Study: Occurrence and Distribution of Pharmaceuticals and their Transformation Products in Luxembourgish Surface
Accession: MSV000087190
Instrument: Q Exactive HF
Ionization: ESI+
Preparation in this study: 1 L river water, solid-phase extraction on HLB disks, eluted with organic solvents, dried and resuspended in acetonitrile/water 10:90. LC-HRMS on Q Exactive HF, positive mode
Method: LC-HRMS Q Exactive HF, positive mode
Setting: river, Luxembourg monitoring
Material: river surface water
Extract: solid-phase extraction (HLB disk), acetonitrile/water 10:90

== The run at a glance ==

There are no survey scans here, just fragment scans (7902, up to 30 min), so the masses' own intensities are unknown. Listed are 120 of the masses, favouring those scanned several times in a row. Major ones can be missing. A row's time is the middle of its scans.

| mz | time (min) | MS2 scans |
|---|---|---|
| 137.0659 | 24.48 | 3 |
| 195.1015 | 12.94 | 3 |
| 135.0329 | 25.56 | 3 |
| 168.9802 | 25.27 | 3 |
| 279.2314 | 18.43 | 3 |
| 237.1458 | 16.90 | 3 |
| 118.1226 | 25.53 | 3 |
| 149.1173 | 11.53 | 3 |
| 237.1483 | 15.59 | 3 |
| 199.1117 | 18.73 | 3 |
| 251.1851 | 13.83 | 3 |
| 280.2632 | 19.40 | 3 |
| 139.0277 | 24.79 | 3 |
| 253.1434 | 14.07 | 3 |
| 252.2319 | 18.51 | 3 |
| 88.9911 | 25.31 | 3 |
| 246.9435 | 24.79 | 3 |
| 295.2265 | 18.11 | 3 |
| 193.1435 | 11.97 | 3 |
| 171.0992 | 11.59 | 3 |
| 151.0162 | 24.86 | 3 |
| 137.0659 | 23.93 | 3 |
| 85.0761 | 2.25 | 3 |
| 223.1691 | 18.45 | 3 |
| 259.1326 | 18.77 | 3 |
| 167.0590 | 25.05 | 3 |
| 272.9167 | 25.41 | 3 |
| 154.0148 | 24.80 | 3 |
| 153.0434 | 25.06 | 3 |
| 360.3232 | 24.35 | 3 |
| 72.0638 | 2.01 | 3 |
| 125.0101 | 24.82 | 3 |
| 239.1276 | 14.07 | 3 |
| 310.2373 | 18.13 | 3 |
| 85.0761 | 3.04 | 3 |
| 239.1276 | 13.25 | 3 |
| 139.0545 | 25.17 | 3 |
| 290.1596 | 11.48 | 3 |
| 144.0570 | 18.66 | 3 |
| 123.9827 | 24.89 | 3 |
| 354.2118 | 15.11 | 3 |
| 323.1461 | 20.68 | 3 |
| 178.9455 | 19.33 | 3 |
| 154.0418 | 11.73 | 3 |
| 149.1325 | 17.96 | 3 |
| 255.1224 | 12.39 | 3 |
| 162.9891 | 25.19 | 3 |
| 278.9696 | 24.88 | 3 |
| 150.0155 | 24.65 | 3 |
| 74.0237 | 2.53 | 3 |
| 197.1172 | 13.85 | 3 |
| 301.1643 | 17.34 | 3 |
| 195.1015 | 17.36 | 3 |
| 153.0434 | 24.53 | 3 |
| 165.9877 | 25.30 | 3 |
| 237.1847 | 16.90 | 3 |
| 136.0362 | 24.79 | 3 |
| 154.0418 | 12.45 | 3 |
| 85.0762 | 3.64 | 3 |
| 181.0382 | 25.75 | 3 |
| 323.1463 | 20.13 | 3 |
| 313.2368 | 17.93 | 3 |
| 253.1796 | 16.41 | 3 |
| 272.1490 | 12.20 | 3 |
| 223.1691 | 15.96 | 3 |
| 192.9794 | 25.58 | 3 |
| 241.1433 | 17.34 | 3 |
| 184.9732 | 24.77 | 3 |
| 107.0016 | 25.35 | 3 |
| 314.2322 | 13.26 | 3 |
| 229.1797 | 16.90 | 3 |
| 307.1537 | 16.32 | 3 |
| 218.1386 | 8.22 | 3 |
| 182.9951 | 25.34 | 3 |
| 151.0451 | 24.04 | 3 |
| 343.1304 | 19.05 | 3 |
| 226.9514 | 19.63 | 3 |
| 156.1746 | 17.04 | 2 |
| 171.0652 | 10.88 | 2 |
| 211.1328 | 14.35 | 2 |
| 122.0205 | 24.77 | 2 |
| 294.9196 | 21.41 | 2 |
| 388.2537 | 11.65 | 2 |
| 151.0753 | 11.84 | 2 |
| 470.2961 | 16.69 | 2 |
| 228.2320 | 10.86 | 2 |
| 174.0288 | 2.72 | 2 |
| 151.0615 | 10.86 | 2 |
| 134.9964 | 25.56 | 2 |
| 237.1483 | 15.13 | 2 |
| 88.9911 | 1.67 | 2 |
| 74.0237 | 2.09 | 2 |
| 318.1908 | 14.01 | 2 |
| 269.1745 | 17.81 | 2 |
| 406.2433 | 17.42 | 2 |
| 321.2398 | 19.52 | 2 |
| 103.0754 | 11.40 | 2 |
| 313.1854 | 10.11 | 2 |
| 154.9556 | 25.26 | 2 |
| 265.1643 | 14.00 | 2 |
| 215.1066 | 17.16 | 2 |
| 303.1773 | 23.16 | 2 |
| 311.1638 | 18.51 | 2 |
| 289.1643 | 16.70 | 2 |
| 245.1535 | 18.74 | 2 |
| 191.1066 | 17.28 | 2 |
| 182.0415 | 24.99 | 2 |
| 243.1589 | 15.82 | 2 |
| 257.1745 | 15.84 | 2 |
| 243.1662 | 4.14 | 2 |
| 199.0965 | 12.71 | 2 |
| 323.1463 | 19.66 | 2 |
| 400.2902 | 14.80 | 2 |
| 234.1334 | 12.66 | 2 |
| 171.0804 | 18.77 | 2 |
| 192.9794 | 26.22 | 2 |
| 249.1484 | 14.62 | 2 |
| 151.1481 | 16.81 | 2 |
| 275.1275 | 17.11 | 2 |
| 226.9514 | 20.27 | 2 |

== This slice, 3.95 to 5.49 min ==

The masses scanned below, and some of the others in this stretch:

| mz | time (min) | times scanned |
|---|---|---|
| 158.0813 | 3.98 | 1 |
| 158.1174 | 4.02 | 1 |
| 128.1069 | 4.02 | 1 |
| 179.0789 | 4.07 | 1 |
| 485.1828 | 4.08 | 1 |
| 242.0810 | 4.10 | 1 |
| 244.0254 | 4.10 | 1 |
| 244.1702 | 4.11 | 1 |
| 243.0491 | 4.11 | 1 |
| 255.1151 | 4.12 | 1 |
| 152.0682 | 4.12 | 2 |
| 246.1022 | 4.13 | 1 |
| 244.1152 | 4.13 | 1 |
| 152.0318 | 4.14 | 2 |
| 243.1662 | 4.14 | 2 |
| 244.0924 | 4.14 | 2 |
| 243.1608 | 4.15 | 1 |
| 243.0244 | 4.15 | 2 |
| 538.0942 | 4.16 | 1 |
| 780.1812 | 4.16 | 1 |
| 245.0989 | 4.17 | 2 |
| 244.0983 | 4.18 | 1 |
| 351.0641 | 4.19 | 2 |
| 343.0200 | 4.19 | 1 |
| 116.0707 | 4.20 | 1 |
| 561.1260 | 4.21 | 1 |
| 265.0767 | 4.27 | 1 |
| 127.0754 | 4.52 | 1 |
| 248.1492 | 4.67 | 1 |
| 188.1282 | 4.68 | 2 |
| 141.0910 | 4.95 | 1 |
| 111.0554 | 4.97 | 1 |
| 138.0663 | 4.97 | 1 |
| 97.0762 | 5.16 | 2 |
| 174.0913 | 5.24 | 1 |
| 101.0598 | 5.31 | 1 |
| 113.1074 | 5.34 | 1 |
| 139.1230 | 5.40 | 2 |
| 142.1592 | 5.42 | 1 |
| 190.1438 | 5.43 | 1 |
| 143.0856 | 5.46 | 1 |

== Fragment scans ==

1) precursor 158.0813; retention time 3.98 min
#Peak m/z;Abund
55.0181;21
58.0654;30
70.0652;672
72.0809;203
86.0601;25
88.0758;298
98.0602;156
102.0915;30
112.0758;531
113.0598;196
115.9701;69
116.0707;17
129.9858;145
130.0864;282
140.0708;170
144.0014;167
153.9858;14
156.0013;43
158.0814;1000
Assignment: C7H12NO3+; most likely C7H11NO3 as [M+H]+. No structure assigned.

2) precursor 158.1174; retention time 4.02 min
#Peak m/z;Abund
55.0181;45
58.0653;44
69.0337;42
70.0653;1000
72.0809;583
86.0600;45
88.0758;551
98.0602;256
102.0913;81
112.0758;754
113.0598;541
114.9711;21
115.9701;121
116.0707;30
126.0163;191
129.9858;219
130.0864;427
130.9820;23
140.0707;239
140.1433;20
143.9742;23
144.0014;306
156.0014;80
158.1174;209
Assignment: The ion is C8H16NO2+.

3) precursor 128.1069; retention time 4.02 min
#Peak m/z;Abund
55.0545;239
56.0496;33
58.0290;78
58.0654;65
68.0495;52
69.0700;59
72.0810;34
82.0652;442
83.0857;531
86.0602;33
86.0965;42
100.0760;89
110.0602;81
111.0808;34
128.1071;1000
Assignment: The ion is C7H14NO+.

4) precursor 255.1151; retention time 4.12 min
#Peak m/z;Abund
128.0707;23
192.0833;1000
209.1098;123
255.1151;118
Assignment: C9H17F2N2O4+; most likely C9H16F2N2O4 as [M+H]+. No structure assigned. Class: Carboxylic acids and derivatives.
Possible structures for C9H16F2N2O4 [M+H]+ (probability):
0.12 NC(CCCCNCC(F)(F)C(=O)O)C(=O)O (in silico)
0.04 NC(CCCCC(N)(C(=O)O)C(F)F)C(=O)O (in silico)
0.84 none of these

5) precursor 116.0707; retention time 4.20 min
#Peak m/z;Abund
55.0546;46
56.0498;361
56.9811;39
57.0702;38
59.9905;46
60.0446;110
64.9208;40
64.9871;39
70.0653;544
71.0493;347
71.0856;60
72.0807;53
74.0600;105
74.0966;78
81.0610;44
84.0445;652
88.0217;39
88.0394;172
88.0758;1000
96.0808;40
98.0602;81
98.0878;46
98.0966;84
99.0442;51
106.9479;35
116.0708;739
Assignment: C5H10NO2+; most likely C5H9NO2 as [M+H]+. No structure assigned.

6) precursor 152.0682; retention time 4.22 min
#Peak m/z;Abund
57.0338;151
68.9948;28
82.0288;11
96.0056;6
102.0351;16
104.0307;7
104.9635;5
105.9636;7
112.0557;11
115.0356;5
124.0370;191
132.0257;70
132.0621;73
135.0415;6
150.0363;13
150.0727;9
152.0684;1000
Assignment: The ion is C6H11NNaO2+. Another ion of the same compound would help confirm this.

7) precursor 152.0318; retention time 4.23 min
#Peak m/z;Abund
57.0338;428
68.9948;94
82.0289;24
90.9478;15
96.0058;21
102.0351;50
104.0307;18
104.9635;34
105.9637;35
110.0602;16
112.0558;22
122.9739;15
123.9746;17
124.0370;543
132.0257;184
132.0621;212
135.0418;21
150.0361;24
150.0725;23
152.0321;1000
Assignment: The ion is C5H7NNaO3+. Another ion of the same compound would help confirm this.

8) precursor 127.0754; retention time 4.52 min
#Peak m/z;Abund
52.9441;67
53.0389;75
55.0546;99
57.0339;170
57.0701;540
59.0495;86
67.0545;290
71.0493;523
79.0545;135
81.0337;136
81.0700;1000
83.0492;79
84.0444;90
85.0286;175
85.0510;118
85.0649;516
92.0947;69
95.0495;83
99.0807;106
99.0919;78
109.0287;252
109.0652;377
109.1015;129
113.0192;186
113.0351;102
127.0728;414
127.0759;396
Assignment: C7H11O2+; most likely C7H10O2 as [M+H]+. No structure assigned.
Possible structures for C7H10O2 [M+H]+ (probability):
0.12 5-methylhex-4-ene-2,3-dione, CC(=O)C(=O)C=C(C)C
0.06 2-oxohept-3-enal, CCCC=CC(=O)C=O
0.06 CC1CC(C)C(=O)C1=O
0.05 2-methylhex-2-enedial, CC(C=O)=CCCC=O
0.71 none of these

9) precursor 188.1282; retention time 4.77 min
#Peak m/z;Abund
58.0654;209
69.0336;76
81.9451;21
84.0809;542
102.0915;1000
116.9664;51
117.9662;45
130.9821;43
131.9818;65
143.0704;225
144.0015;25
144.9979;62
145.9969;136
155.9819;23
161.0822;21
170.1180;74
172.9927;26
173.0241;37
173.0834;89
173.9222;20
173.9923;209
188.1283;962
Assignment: C9H18NO3+; most likely C9H17NO3 as [M+H]+. No structure assigned.

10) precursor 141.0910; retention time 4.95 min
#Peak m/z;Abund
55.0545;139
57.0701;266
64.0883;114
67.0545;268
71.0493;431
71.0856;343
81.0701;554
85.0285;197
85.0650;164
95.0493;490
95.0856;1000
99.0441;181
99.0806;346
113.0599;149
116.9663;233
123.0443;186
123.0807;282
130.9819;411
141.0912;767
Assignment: C8H13O2+; most likely C8H12O2 as [M+H]+. No structure assigned.

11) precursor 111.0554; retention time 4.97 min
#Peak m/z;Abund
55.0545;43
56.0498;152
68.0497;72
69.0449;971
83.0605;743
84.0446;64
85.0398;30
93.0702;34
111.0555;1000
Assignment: The ion is C5H7N2O+.

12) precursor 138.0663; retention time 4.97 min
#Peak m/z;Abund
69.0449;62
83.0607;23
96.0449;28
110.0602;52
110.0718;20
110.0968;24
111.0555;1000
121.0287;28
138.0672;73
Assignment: The ion is C6H8N3O+.

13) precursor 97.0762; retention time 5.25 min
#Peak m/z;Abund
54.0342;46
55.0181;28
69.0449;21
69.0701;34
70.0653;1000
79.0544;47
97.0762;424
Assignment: C5H9N2+; most likely C5H8N2 as [M+H]+. No structure assigned.
Possible structures for C5H8N2 [M+H]+ (probability):
0.30 pyrrolidine-2-carbonitrile, N#CC1CCCN1
0.70 none of these

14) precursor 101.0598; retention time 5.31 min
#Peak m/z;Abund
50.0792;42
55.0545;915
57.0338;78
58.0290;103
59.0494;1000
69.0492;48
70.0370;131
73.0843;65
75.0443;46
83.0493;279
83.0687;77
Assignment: C5H9O2+; most likely C5H8O2 as [M+H]+. No structure assigned.
Possible structures for C5H8O2 [M+H]+ (probability):
0.13 5-valerolactone, O=C1CCCCO1
0.07 Gamma-Valerolactone, CC1CCC(=O)O1
0.05 Glutaraldehyde, O=CCCCC=O
0.04 Acetylacetone, CC(=O)CC(C)=O
0.71 none of these

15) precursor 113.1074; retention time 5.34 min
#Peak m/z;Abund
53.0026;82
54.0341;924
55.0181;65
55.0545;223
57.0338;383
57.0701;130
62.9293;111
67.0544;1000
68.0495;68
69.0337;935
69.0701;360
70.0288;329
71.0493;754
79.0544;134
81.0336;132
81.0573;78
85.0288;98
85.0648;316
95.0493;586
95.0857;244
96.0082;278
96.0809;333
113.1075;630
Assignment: Mass differences fit NH3 to 96.0809, C3H9N to 54.0341. C6H13N2+; most likely C6H12N2 as [M+H]+. No structure assigned.

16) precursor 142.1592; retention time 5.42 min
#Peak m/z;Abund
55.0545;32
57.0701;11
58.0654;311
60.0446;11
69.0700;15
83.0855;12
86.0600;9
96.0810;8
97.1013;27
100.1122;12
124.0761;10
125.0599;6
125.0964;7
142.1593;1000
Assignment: The ion is C9H20N+.

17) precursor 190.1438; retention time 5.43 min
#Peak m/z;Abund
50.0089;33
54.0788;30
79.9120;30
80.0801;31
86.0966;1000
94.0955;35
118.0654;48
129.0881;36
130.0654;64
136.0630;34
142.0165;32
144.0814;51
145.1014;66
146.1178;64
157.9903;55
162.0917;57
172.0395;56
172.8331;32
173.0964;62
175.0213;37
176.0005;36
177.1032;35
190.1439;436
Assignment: Fragments with one fitting formula: 146.1178 C7H16NO2+, 86.0966 C5H12N+.

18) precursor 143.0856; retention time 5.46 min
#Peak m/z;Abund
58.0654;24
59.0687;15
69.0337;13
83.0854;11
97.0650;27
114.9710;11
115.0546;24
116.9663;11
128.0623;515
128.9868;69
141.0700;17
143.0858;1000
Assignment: Ion formula probably C11H11+. The call may need more than this one scan.

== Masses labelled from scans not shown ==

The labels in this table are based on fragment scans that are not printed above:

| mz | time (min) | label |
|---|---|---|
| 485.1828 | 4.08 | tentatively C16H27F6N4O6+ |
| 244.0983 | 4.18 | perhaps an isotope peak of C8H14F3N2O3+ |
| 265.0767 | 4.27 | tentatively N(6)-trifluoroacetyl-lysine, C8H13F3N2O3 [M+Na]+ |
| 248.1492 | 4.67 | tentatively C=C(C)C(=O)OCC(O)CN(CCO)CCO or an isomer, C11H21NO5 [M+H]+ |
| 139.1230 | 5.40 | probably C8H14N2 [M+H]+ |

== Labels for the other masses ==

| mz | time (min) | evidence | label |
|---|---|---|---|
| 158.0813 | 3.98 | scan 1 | probably C7H11NO3 [M+H]+ |
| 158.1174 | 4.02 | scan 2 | C8H16NO2+ |
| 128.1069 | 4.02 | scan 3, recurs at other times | C7H14NO+ (perhaps background, or a peak's tail) |
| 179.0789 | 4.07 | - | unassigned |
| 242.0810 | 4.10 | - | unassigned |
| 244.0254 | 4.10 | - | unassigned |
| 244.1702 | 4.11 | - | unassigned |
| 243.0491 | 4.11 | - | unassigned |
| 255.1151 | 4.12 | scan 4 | probably C9H16F2N2O4 [M+H]+ |
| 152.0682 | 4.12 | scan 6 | probably C6H11NNaO2+ |
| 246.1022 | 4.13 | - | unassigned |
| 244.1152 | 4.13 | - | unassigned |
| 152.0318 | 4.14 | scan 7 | probably C5H7NNaO3+ |
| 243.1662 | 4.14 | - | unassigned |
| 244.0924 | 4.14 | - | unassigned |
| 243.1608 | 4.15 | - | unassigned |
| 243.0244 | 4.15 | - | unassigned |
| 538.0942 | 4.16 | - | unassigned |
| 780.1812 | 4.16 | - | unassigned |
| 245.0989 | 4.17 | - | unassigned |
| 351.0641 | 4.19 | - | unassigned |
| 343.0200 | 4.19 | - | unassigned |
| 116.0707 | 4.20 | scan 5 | probably C5H9NO2 [M+H]+ |
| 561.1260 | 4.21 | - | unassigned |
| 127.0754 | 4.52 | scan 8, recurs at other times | probably C7H10O2 [M+H]+ (perhaps background, or a peak's tail) |
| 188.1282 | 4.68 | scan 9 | probably C9H17NO3 [M+H]+ |
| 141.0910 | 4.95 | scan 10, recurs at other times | probably C8H12O2 [M+H]+ (perhaps background, or a peak's tail) |
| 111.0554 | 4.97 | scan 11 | C5H7N2O+ |
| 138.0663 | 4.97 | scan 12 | C6H8N3O+ |
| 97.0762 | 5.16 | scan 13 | probably C5H8N2 [M+H]+ |
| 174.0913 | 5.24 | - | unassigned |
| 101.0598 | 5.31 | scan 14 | probably C5H8O2 [M+H]+ |
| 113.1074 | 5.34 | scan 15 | probably C6H12N2 [M+H]+ |
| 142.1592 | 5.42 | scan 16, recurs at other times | C9H20N+ (perhaps background, or a peak's tail) |
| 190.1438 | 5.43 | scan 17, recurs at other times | unassigned (perhaps background, or a peak's tail) |
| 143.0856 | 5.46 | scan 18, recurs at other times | tentatively C11H11+ (perhaps background, or a peak's tail) |